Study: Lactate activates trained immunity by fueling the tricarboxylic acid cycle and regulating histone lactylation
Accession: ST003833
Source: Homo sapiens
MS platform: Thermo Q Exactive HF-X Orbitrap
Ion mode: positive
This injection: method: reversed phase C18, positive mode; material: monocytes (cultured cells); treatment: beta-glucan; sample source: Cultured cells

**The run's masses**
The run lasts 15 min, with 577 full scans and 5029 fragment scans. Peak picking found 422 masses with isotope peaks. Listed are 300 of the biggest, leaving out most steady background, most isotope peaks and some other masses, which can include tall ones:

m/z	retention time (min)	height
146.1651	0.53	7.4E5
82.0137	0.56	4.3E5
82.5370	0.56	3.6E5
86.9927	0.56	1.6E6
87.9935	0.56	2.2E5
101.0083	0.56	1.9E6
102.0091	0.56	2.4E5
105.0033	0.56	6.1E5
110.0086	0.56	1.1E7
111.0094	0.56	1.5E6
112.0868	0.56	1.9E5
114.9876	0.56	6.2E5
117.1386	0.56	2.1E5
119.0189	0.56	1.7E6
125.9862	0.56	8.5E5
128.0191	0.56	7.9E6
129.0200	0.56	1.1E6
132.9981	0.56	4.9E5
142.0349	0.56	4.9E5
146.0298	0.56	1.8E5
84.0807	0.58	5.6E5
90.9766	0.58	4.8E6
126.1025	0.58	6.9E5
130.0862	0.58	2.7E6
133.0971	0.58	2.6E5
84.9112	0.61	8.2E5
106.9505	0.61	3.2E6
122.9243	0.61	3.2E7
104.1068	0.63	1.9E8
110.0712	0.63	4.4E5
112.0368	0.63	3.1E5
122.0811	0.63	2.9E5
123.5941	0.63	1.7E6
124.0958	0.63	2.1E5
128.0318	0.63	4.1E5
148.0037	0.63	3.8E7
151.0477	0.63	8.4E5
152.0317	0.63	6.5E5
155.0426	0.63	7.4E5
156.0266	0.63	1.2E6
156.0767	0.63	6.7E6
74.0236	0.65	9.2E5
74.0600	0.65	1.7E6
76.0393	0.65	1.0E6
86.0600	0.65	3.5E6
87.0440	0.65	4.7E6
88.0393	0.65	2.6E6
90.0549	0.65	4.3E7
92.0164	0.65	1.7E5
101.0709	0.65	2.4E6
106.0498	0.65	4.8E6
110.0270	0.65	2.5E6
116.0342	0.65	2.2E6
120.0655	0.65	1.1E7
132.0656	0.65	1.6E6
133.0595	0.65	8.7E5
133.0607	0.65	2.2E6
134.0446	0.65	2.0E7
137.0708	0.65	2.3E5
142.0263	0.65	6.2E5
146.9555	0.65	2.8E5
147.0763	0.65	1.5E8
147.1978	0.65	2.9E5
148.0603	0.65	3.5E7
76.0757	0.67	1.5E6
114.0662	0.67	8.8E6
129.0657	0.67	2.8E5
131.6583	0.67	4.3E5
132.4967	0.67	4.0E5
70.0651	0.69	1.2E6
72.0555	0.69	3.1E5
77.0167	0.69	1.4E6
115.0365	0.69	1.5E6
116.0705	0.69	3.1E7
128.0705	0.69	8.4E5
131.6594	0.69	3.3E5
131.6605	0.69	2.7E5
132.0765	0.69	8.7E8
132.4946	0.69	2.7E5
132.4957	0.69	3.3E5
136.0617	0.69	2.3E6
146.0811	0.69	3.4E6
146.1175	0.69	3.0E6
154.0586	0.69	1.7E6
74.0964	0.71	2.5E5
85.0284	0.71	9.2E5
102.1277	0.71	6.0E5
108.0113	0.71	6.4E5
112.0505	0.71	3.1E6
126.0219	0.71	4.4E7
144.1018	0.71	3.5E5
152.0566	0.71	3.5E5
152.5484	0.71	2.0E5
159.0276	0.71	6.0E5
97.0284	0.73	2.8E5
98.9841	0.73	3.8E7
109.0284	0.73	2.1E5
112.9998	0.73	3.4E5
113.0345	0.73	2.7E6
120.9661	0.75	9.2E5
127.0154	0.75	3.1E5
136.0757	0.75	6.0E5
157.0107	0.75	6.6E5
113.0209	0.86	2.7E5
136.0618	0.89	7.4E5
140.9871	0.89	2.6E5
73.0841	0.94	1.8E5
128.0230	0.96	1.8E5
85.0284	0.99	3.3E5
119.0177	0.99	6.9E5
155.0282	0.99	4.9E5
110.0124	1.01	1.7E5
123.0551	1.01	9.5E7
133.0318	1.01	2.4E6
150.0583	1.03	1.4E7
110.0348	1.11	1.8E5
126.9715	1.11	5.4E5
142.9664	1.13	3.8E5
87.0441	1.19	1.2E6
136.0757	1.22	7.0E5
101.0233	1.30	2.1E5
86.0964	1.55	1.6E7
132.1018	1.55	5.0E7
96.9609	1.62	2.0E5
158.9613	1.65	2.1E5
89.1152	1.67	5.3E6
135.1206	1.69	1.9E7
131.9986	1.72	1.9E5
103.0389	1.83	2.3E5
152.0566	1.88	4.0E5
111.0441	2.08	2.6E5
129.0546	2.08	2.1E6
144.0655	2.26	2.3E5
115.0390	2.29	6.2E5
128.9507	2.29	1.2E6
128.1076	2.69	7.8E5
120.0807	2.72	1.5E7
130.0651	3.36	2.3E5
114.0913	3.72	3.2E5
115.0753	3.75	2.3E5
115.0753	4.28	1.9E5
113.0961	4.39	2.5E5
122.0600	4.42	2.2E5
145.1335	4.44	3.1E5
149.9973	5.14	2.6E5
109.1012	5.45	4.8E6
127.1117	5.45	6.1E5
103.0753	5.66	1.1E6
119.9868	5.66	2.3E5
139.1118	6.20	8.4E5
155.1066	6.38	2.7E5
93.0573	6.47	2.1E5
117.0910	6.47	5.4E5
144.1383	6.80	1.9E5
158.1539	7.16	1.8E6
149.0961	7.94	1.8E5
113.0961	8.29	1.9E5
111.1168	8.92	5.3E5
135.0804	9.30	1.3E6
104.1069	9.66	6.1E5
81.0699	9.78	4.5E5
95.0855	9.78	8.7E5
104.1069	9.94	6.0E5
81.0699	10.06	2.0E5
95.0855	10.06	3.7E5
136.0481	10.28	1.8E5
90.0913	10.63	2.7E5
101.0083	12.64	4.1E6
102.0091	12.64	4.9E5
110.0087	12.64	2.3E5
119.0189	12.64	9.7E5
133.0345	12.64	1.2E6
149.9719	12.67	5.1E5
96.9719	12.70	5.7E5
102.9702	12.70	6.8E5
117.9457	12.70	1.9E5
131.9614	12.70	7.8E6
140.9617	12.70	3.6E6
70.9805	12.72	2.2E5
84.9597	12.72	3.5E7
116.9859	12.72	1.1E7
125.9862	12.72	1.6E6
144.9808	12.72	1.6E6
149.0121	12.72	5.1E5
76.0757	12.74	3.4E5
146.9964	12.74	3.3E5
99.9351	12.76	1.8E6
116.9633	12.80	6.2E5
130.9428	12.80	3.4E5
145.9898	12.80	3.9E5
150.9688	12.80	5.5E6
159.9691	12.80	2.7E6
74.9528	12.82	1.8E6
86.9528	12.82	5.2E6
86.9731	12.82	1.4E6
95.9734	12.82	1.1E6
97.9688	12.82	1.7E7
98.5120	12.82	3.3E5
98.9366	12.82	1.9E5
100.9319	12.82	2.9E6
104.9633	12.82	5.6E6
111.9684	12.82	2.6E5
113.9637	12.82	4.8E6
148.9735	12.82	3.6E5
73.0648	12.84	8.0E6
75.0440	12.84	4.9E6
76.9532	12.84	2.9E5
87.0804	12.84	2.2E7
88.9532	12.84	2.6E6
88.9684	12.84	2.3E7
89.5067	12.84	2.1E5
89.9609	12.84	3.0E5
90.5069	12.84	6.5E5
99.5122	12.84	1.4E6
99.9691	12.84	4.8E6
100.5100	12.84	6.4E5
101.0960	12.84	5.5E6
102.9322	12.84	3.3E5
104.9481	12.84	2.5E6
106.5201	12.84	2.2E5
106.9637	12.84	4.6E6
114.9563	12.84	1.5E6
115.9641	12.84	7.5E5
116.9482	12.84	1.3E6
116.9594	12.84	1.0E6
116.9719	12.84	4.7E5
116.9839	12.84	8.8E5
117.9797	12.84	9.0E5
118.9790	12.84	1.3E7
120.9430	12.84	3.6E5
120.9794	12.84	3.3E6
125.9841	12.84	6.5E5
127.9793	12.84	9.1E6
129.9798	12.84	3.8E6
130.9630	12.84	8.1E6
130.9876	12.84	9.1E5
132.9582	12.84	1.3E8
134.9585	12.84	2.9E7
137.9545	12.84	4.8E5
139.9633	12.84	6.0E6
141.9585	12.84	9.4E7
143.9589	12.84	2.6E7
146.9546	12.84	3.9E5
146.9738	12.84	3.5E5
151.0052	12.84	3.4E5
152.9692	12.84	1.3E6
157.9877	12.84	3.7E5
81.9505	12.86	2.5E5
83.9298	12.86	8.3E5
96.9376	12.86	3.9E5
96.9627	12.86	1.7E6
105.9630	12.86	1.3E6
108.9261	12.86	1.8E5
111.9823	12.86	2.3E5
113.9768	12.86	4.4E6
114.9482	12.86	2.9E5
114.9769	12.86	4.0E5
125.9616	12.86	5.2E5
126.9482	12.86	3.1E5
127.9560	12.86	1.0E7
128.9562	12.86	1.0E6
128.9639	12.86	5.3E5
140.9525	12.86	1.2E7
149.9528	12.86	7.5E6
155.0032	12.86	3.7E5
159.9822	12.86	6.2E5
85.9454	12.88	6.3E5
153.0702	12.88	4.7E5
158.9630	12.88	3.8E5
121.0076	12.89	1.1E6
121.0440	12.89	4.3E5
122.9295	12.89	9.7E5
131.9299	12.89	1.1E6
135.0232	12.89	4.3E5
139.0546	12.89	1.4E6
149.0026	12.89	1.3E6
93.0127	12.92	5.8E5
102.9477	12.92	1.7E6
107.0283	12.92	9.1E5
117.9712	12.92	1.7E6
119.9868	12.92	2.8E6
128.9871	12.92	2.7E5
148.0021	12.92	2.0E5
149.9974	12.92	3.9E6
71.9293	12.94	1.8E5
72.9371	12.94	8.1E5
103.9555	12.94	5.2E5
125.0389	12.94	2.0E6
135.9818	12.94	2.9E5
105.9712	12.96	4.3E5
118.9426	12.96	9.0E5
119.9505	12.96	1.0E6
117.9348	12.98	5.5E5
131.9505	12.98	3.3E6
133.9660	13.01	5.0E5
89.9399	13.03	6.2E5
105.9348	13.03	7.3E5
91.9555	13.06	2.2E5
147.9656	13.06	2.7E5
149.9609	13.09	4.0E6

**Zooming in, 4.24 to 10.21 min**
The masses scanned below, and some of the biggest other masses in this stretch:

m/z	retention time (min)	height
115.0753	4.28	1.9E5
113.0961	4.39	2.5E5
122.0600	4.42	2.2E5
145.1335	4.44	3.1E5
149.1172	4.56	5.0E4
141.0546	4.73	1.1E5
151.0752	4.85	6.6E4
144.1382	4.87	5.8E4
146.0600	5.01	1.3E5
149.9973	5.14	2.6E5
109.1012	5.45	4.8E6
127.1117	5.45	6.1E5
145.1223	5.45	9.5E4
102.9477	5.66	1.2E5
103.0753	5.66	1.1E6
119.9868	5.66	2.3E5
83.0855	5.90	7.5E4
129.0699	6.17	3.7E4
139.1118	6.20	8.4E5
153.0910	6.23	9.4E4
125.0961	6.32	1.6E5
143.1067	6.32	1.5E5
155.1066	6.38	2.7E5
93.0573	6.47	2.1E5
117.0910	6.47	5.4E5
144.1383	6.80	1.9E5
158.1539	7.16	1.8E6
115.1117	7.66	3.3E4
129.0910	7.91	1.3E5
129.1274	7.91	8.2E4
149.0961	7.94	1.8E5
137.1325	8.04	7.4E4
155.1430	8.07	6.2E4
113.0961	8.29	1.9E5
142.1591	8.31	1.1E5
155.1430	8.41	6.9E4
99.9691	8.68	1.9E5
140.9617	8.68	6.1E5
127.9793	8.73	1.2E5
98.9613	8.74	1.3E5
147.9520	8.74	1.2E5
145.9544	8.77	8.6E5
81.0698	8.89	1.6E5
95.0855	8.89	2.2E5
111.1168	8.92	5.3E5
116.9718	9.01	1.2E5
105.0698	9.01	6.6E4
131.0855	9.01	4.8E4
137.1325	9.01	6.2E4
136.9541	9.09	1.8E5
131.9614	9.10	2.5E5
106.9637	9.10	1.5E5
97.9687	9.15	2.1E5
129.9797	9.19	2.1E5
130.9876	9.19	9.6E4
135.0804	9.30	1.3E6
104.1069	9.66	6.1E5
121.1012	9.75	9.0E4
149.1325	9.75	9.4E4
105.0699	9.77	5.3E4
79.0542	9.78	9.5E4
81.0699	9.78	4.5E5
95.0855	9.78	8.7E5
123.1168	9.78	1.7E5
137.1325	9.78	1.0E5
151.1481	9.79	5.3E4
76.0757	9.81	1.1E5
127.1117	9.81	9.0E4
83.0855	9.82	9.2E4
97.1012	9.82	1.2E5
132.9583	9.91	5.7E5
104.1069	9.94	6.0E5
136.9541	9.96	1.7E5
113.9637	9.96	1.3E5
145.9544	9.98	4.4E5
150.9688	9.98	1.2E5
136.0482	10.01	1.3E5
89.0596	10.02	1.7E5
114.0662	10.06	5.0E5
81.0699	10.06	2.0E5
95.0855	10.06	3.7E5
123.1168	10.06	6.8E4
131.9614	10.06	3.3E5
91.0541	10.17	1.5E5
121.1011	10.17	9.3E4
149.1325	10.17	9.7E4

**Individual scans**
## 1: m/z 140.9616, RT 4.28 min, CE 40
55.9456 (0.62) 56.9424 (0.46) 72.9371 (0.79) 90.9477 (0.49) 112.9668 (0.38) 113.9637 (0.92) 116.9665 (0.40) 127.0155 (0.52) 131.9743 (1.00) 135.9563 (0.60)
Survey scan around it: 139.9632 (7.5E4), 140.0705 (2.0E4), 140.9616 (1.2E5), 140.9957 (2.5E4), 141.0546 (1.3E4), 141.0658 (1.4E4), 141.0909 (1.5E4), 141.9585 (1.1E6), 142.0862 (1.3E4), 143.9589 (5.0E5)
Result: Likely inorganic or metal-containing ion. (p = 0.80)

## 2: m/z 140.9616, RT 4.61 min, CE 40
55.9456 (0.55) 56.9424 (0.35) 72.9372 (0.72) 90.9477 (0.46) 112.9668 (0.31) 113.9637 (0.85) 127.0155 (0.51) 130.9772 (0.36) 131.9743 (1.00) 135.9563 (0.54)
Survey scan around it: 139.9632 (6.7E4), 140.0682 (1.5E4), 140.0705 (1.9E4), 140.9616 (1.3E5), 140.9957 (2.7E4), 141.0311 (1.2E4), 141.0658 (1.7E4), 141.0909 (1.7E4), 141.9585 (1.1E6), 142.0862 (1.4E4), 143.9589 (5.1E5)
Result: Likely inorganic or metal-containing ion. (p = 0.80)

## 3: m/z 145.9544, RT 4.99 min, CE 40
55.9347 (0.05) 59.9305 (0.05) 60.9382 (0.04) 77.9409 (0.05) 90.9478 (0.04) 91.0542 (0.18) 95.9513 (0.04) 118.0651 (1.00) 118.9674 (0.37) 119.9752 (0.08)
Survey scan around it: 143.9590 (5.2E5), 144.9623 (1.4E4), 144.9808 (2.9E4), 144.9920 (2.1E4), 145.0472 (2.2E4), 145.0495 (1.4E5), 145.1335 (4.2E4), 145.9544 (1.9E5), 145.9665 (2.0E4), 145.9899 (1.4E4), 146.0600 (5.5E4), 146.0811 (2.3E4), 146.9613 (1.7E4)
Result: Likely inorganic or metal-containing ion. A better scan would help confirm this. (p = 0.78)

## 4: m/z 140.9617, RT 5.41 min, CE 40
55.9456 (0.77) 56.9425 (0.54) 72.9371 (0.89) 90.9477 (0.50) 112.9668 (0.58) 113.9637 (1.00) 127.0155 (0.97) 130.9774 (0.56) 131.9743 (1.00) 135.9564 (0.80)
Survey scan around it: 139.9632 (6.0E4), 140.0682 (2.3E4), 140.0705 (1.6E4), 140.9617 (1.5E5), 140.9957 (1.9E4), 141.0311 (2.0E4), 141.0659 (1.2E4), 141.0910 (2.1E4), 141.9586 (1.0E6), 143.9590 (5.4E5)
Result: Likely inorganic or metal-containing ion. (p = 0.80)

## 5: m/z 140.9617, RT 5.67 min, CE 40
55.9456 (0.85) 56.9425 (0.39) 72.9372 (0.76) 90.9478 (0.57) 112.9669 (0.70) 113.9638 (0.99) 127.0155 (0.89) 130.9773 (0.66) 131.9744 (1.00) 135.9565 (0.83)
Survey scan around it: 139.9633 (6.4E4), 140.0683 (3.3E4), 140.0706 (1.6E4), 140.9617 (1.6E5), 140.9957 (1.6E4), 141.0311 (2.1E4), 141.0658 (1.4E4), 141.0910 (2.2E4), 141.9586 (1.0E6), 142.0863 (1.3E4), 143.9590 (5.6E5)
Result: Likely inorganic or metal-containing ion. (p = 0.80)

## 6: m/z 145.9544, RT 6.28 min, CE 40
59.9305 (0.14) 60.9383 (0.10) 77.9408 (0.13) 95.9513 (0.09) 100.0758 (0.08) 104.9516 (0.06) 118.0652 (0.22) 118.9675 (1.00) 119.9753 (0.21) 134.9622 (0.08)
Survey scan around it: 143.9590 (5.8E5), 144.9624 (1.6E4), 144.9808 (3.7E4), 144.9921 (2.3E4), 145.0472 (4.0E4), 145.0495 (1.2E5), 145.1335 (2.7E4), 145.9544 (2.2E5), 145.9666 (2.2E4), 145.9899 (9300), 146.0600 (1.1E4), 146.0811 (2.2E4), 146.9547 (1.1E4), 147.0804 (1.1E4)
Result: Likely inorganic or metal-containing ion. (p = 0.80)

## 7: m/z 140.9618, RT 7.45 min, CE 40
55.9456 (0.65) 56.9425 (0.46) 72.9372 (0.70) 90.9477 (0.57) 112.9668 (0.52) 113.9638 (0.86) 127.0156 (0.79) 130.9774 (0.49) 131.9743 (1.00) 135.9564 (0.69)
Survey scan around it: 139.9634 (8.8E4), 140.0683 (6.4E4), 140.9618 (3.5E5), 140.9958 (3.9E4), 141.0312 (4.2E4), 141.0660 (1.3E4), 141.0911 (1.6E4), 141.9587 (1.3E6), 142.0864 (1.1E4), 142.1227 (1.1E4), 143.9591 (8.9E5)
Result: Likely inorganic or metal-containing ion. (p = 0.80)

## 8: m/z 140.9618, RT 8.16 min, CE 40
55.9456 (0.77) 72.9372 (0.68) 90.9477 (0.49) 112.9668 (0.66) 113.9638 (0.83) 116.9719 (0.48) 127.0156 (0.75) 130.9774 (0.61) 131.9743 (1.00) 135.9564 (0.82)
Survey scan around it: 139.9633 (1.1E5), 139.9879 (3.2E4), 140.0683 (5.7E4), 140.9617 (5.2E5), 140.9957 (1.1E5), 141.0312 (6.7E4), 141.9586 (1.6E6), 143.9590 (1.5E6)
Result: Likely inorganic or metal-containing ion. (p = 0.80)

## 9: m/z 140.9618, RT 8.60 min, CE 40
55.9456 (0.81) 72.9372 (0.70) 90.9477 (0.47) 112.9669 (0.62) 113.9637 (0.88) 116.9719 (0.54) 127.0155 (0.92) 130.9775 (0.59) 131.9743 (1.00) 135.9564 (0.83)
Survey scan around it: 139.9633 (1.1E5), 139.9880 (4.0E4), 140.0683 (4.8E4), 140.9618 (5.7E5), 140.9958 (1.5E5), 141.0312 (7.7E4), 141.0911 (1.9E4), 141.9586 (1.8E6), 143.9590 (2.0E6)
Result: Likely inorganic or metal-containing ion. (p = 0.80)

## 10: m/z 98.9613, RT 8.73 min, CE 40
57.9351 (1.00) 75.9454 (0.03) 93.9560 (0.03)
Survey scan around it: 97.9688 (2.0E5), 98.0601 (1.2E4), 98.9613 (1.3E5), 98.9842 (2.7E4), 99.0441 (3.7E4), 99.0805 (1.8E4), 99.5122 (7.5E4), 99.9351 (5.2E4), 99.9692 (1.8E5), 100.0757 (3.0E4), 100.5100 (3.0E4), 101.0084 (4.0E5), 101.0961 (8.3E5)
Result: Likely inorganic or metal-containing ion. (p = 0.80) The spectrum may be mixed.

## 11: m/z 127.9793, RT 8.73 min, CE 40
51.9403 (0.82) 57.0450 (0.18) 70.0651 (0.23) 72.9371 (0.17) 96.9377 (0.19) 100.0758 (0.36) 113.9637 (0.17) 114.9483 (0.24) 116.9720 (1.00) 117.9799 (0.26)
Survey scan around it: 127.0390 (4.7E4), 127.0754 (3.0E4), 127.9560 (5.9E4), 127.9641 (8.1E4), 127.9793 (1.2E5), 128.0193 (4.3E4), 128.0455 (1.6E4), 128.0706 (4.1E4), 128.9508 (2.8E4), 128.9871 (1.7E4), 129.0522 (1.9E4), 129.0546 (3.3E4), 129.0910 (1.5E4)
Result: Likely inorganic or metal-containing ion. (p = 0.80) The spectrum may be mixed.

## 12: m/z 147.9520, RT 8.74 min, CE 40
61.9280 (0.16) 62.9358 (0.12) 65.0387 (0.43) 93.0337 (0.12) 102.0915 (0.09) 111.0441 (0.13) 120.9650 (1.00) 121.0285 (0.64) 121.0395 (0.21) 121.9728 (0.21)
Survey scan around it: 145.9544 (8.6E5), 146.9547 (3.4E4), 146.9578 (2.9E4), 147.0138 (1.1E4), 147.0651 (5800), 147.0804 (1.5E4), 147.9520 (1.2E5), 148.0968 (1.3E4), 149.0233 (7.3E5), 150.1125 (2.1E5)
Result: Not annotated.

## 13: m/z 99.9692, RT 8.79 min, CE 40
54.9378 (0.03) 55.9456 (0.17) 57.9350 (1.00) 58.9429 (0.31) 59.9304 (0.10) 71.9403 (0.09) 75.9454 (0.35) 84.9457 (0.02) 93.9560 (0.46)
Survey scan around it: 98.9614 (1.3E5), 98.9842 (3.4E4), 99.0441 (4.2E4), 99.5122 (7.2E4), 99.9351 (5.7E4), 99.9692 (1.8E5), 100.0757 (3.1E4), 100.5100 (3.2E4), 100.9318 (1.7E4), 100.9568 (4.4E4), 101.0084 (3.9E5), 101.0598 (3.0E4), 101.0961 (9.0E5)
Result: Likely inorganic or metal-containing ion. (p = 0.80) The spectrum may be mixed.

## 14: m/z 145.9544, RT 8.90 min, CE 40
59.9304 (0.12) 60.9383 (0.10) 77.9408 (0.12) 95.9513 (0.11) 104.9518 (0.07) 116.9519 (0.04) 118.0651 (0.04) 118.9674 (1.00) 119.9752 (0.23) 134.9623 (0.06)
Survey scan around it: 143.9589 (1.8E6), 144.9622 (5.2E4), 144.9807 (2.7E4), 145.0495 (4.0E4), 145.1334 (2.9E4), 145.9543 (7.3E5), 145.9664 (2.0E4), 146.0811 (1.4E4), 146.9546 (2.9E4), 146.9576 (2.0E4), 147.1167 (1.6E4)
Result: Likely inorganic or metal-containing ion. (p = 0.80)

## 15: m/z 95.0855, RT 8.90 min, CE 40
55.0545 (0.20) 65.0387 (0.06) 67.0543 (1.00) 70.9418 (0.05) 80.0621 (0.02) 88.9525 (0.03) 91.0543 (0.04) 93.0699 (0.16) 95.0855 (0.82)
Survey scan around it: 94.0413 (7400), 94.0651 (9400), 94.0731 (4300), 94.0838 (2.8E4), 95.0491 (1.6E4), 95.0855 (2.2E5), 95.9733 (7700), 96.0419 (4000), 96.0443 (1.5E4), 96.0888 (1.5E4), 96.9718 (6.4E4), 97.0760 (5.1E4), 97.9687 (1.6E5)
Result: Composition C7H11+; not identified further. (p = 1.00).
Annotated peaks:
55.0545: C4H7+ (C3H4 lost)
65.0387: C5H5+ (C2H6 lost)
67.0543: C5H7+ (C2H4 lost)
95.0855: C7H11+ (precursor)

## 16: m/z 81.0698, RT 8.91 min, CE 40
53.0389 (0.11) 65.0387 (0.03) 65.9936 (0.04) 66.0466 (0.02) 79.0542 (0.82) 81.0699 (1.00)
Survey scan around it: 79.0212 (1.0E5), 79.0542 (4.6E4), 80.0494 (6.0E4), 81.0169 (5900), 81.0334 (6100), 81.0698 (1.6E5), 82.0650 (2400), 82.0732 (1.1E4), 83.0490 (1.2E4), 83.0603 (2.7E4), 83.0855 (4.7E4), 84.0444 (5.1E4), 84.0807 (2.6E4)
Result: Composition C6H9+; not identified further.

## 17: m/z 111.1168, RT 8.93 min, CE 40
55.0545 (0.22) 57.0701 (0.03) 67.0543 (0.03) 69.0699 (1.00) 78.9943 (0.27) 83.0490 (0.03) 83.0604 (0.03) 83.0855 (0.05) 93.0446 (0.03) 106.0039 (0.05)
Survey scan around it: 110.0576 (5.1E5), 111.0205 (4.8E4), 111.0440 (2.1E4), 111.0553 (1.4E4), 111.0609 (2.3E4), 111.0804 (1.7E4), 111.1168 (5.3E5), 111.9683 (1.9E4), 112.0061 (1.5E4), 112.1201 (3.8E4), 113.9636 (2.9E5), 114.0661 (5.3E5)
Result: Composition C8H15+; not identified further. (p = 1.00).
Possible structures for C8H16O [M+H-H2O]+ (probability):
Octanal, CCCCCCCC=O 0.14
1-Octen-3-ol, C=CC(O)CCCCC 0.06
2-Octen-4-ol, CC=CC(O)CCCC 0.05
3-Octen-2-ol, CCCCC=CC(C)O 0.04
none of these 0.71
Annotated peaks:
55.0545: C4H7+ (C4H8 lost)
69.0699: C5H9+ (C3H6 lost)
83.0855: C6H11+ (C2H4 lost)

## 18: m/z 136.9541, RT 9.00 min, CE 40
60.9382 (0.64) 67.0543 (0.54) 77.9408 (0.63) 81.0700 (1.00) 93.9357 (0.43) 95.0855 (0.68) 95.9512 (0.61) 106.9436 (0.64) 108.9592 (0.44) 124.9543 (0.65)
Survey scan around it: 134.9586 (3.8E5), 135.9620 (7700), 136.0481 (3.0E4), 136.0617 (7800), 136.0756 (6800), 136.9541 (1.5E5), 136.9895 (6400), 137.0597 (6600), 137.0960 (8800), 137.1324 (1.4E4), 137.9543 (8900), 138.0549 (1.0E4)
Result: Likely inorganic or metal-containing ion. (p = 0.80)

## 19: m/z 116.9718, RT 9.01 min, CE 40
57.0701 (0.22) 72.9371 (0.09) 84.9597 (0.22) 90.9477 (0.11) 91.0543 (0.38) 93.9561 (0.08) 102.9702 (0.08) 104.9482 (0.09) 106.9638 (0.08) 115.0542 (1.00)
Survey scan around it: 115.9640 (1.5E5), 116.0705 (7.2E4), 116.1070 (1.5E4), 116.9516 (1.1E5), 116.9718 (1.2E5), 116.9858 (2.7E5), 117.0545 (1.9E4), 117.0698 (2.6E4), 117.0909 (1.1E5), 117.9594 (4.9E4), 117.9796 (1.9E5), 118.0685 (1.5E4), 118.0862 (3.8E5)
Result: Unknown. The spectrum may be mixed.

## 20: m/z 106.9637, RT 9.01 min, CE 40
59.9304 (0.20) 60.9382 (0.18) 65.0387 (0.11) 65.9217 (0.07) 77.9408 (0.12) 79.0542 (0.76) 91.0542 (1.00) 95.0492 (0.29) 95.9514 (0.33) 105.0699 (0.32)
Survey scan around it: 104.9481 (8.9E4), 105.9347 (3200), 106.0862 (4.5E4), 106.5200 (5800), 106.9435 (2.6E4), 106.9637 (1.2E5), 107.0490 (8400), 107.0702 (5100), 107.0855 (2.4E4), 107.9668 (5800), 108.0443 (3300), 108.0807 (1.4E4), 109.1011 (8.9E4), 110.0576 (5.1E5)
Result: Unassigned.

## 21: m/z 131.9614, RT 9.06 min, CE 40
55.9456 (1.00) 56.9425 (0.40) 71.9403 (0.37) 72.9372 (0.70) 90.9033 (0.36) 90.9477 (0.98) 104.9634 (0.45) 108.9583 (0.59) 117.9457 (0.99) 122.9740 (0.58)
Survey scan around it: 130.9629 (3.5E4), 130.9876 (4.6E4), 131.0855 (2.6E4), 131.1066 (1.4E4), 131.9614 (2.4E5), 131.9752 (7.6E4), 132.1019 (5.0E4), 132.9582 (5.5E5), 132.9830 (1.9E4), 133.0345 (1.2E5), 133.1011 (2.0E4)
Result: Likely inorganic or metal-containing ion. (p = 0.80)

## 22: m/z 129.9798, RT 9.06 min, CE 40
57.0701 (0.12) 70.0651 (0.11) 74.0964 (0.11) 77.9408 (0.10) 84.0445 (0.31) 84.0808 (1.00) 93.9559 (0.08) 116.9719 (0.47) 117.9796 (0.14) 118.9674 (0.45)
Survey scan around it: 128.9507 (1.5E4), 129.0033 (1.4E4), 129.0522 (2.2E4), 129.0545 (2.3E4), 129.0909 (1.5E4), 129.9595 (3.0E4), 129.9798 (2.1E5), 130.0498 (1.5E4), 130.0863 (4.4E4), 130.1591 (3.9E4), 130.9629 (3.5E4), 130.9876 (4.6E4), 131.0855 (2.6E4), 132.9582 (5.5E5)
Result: No confident match or formula.

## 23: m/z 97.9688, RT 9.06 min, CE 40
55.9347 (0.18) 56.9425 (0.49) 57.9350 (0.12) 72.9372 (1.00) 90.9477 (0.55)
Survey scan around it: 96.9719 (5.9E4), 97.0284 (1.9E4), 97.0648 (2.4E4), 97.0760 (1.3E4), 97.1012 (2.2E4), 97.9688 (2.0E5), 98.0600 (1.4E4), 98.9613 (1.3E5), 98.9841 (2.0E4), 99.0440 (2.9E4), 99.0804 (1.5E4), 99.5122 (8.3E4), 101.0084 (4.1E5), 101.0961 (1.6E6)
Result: Likely inorganic or metal-containing ion. (p = 0.80)

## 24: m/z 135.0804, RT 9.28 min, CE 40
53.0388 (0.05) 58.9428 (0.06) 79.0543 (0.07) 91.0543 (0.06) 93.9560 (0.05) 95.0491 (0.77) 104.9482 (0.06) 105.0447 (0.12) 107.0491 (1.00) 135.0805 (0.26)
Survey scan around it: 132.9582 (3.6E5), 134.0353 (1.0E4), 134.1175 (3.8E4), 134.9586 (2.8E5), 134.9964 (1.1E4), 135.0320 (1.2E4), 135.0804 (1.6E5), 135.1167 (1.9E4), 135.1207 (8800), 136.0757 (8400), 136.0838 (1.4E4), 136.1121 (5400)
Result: Composition C9H11O+; not identified further. (p = 1.00).
Annotated peaks:
53.0388: C4H5+ (C5H6O lost)
79.0543: C6H7+ (C3H4O lost)
91.0543: C7H7+ (C2H4O lost)
95.0491: C6H7O+ (C3H4 lost)
107.0491: C7H7O+ (C2H4 lost)
135.0805: C9H11O+ (precursor)

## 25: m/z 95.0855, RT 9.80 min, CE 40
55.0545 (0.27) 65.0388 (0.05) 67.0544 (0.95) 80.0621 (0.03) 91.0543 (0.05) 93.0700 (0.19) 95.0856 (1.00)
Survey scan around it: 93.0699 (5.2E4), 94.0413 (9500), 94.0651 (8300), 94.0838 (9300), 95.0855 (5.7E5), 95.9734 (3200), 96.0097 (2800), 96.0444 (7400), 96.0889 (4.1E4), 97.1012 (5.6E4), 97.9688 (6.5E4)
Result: Composition C7H11+; not identified further. (p = 1.00).
Annotated peaks:
55.0545: C4H7+ (C3H4 lost)
65.0388: C5H5+ (C2H6 lost)
67.0544: C5H7+ (C2H4 lost)
95.0856: C7H11+ (precursor)

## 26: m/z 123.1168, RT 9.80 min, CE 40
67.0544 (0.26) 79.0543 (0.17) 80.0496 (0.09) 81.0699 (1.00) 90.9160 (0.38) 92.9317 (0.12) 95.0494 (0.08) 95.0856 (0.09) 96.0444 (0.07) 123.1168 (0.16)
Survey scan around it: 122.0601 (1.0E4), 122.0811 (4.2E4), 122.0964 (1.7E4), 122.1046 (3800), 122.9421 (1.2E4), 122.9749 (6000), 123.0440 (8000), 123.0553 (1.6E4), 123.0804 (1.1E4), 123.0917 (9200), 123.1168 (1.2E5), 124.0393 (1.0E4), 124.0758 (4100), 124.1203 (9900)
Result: Composition C9H15+; not identified further. (p = 1.00).
Annotated peaks:
67.0544: C5H7+ (C4H8 lost)
79.0543: C6H7+ (C3H8 lost)
81.0699: C6H9+ (C3H6 lost)
95.0856: C7H11+ (C2H4 lost)
123.1168: C9H15+ (precursor)

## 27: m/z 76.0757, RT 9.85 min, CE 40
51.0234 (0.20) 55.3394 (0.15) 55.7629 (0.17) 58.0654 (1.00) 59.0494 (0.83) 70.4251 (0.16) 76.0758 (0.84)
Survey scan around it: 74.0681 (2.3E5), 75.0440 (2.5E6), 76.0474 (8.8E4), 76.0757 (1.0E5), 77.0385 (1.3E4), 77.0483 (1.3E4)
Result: Likely formula C3H9NO ([M+H]+, ion C3H10NO+). (p = 0.71). Class: Organonitrogen compounds.
Possible structures for C3H9NO [M+H]+ (probability):
1-Amino-2-propanol, CC(O)CN 0.14
Alaninol, CC(N)CO 0.13
Trimethylamine N-oxide, C[N+](C)(C)[O-] 0.09
3-Amino-1-propanol, NCCCO 0.05
none of these 0.59
Annotated peaks:
58.0654: C3H8N+ (H2O lost)
59.0494: C3H7O+ (NH3 lost)
76.0758: C3H10NO+ (precursor)

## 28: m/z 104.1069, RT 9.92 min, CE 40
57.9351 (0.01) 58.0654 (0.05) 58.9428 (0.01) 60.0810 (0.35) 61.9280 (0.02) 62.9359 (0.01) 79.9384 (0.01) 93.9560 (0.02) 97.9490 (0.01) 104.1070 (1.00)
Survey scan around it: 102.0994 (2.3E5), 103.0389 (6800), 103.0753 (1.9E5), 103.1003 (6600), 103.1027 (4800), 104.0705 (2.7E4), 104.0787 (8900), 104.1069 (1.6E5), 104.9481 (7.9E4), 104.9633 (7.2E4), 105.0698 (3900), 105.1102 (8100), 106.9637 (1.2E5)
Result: [M]+ of C5H14NO, probably Choline, C[N+](C)(C)CCO. (p = 0.85).
Possible structures for C5H14NO [M]+ (probability):
Choline, C[N+](C)(C)CCO 0.85
none of these 0.15
Annotated peaks:
58.0654: C3H8N+ dimethyliminium
60.0810: C3H10N+ protonated trimethylamine
104.1070: C5H14NO+ (precursor)

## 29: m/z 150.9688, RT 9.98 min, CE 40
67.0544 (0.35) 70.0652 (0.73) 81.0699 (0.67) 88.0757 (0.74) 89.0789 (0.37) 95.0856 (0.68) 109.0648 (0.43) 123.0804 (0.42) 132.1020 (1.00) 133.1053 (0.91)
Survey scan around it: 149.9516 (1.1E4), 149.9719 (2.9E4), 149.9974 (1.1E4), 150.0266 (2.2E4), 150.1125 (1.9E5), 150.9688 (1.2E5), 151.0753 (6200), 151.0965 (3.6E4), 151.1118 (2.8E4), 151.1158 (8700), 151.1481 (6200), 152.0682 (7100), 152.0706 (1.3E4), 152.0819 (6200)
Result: Not annotated.

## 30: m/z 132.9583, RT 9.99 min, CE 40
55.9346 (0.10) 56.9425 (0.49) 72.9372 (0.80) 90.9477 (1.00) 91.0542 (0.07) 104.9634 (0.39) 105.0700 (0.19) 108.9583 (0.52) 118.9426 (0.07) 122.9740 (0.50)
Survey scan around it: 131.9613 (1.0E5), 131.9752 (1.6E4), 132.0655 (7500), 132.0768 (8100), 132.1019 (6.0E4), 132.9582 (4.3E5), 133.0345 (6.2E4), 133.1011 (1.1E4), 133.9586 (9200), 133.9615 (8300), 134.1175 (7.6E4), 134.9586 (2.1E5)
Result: Likely inorganic or metal-containing ion. (p = 0.80)

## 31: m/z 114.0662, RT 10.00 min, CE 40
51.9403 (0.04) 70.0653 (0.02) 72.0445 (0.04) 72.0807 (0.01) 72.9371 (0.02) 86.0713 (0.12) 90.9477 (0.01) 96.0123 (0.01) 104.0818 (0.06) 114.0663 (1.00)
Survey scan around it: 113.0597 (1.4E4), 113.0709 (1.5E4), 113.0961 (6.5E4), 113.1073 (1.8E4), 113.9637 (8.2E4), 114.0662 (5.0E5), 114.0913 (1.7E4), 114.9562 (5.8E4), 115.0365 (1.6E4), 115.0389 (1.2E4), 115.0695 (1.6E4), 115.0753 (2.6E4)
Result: [M+H]+ of C4H7N3O; best candidate, uncertain: Creatinine, CN1CC(=O)NC1=N. (p = 0.68).
Possible structures (probability):
Creatinine, CN1CC(=O)NC1=N as [M+H]+ 0.68
Creatine, CN(CC(=O)O)C(=N)N as [M+H-H2O]+ 0.07
none of these 0.25
Annotated peaks:
72.0445: C3H6NO+ (CH2N2 lost)
86.0713: C3H8N3+ (CO lost)
114.0663: C4H8N3O+ (precursor)

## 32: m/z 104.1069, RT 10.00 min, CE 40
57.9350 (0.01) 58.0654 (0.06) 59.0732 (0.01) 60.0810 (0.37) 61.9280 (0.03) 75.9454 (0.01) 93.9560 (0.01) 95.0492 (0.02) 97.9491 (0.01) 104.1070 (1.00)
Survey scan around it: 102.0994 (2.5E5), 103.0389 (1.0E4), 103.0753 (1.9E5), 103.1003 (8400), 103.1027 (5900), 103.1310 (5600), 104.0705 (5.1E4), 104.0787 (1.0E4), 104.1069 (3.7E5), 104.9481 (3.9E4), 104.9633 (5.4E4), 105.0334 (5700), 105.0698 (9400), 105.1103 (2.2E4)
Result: [M]+ of C5H14NO, probably Choline, C[N+](C)(C)CCO. (p = 0.85).
Possible structures for C5H14NO [M]+ (probability):
Choline, C[N+](C)(C)CCO 0.85
none of these 0.15
Annotated peaks:
58.0654: C3H8N+ dimethyliminium
60.0810: C3H10N+ protonated trimethylamine
104.1070: C5H14NO+ (precursor)

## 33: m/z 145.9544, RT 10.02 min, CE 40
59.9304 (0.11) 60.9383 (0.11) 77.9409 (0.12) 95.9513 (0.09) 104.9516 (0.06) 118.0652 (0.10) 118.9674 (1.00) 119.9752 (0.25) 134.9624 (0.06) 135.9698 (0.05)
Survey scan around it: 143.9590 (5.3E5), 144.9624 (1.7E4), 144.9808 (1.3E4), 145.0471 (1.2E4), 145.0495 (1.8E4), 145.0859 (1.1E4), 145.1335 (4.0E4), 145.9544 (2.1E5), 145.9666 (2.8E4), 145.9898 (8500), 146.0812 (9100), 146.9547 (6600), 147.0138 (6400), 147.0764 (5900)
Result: Likely inorganic or metal-containing ion. (p = 0.80)

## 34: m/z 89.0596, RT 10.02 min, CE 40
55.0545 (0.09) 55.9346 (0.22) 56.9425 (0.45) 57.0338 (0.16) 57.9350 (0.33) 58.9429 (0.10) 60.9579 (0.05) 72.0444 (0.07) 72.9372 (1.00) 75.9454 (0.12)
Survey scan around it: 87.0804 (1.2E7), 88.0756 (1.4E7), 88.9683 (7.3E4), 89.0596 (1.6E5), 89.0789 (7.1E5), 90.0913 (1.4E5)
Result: Likely inorganic or metal-containing ion. (p = 0.80) The spectrum may be mixed.

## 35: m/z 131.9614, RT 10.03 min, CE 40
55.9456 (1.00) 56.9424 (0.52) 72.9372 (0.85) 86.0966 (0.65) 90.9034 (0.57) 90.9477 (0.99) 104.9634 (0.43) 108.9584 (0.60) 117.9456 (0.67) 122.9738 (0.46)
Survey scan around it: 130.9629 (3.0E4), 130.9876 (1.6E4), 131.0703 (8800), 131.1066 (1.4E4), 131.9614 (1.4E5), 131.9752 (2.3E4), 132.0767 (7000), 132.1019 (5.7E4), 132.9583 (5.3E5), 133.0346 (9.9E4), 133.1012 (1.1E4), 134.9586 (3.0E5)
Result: Likely inorganic or metal-containing ion. (p = 0.80)

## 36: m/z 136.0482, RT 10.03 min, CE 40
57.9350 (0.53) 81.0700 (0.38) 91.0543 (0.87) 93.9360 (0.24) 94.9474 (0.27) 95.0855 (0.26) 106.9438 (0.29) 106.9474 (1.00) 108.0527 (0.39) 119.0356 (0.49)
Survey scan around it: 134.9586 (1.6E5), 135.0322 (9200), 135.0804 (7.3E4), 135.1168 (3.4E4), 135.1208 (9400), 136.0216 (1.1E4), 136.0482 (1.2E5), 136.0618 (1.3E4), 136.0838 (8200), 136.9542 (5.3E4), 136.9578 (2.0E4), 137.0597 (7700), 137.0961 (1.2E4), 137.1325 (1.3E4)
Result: Composition C4H7N3NaO+; not identified further. Another ion of the same compound would help confirm this.

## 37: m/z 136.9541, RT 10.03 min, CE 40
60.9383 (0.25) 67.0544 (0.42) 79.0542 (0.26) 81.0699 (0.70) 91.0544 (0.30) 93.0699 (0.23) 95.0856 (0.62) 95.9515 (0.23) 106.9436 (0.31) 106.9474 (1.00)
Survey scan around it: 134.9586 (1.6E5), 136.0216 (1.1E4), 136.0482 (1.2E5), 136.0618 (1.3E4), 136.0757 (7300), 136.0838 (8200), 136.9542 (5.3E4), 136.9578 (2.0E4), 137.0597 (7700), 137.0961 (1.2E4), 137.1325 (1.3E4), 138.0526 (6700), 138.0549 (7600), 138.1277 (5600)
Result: Likely inorganic or metal-containing ion. A better scan would help confirm this. (p = 0.78) The spectrum may be mixed.

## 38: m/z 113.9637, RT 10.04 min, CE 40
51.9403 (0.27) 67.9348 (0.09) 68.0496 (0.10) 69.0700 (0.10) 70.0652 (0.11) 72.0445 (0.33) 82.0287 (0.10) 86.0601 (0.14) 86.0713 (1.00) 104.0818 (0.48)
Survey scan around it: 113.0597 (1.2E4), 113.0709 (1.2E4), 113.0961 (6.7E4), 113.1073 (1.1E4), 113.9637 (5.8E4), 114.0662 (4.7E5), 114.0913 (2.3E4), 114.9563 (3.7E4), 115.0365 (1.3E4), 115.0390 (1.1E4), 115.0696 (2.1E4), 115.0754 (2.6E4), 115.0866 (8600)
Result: Not annotated. The spectrum may be mixed.

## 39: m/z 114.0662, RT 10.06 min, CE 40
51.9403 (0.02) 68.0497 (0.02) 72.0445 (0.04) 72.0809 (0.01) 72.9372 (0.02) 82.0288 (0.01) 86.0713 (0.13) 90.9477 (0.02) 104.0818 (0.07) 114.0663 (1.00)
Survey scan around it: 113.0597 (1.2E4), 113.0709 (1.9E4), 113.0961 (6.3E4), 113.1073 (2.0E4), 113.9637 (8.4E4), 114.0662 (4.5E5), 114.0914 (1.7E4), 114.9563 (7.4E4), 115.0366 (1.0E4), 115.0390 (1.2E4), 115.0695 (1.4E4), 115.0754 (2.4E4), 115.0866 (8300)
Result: [M+H]+ of C4H7N3O; best candidate, uncertain: Creatinine, CN1CC(=O)NC1=N.

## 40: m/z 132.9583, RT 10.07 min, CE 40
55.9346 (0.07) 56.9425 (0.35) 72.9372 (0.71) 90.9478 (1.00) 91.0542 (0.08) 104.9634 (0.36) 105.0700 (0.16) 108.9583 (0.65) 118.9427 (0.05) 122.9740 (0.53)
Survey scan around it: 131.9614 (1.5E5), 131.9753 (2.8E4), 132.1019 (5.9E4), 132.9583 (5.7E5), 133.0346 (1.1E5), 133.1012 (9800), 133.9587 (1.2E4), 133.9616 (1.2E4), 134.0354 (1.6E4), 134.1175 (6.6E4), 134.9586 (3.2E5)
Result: Likely inorganic or metal-containing ion. (p = 0.80)

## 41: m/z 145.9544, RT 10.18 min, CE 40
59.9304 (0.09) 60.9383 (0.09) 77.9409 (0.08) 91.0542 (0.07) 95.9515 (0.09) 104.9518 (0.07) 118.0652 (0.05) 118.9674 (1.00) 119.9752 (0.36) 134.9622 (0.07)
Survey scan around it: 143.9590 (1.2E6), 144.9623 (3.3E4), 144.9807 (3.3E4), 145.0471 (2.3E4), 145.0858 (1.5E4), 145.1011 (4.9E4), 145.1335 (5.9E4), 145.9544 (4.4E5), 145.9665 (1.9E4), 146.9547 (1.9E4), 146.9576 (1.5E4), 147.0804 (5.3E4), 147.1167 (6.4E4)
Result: Likely inorganic or metal-containing ion. (p = 0.80)

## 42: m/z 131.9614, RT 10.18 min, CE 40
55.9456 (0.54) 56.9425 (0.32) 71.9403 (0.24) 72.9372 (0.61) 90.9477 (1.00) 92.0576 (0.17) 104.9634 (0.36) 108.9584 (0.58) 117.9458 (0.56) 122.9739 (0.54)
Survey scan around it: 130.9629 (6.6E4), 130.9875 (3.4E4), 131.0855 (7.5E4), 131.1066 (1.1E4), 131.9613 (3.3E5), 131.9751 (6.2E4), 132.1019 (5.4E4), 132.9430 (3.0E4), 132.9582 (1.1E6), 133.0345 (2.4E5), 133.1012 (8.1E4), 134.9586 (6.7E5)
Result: Likely inorganic or metal-containing ion. (p = 0.80)

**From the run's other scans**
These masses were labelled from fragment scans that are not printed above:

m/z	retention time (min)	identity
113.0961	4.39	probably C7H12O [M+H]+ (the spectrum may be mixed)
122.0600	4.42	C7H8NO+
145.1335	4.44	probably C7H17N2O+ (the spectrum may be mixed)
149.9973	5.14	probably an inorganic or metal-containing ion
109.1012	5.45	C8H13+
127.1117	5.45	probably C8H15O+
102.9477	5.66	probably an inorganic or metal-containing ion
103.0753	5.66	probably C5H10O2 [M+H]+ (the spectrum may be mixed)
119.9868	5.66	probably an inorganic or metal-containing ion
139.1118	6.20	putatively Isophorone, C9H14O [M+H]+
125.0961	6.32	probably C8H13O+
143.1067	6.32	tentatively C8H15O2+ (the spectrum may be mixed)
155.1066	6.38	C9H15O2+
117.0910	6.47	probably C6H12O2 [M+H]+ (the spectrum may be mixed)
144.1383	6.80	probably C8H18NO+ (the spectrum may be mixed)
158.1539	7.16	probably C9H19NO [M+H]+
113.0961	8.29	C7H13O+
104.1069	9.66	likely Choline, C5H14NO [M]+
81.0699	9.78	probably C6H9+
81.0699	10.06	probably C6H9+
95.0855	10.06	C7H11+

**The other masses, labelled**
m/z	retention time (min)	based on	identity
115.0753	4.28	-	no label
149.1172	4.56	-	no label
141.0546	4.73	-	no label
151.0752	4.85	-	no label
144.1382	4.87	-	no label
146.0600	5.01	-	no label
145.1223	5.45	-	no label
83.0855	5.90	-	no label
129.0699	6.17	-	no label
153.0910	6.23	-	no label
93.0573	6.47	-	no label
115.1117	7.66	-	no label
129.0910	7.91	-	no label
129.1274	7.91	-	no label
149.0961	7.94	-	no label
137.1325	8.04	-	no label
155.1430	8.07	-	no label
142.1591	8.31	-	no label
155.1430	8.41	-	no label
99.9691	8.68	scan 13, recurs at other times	probably an inorganic or metal-containing ion (perhaps background, or a peak's tail)
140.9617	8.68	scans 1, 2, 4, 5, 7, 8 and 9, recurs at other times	probably an inorganic or metal-containing ion (perhaps background, or a peak's tail)
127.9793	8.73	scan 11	probably an inorganic or metal-containing ion
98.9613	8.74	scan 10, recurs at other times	probably an inorganic or metal-containing ion (perhaps background, or a peak's tail)
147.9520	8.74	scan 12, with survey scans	probably an isotope peak of 145.9544
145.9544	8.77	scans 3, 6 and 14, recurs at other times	probably an inorganic or metal-containing ion (perhaps background, or a peak's tail)
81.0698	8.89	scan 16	probably C6H9+
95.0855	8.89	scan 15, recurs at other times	C7H11+ (perhaps background, or a peak's tail)
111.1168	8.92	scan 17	C8H15+
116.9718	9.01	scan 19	no label
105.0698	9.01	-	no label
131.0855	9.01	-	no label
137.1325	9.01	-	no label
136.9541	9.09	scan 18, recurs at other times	probably an inorganic or metal-containing ion (perhaps background, or a peak's tail)
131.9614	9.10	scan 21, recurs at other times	probably an inorganic or metal-containing ion (perhaps background, or a peak's tail)
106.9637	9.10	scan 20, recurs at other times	no label (perhaps background, or a peak's tail)
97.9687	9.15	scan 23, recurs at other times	probably an inorganic or metal-containing ion (perhaps background, or a peak's tail)
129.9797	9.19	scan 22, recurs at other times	no label (perhaps background, or a peak's tail)
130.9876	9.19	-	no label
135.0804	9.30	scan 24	C9H11O+
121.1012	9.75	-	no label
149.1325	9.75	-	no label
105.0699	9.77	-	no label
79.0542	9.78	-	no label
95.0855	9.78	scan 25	C7H11+
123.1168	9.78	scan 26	C9H15+
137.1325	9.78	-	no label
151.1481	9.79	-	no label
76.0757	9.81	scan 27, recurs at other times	probably C3H9NO [M+H]+ (perhaps background, or a peak's tail)
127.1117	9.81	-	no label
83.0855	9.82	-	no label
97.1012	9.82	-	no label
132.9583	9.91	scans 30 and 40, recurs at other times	probably an inorganic or metal-containing ion (perhaps background, or a peak's tail)
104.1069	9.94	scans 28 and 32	likely Choline, C5H14NO [M]+
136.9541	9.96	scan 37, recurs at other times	probably an inorganic or metal-containing ion (perhaps background, or a peak's tail)
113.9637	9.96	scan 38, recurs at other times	no label (perhaps background, or a peak's tail)
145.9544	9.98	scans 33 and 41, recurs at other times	probably an inorganic or metal-containing ion (perhaps background, or a peak's tail)
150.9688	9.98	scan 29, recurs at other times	no label (perhaps background, or a peak's tail)
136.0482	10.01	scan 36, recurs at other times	probably C4H7N3NaO+ (perhaps background, or a peak's tail)
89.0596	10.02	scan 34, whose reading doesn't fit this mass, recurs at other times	no label (perhaps background, or a peak's tail)
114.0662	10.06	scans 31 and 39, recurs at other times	tentatively Creatinine, C4H7N3O [M+H]+ (perhaps background, or a peak's tail)
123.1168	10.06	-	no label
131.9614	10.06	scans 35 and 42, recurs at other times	probably an inorganic or metal-containing ion (perhaps background, or a peak's tail)
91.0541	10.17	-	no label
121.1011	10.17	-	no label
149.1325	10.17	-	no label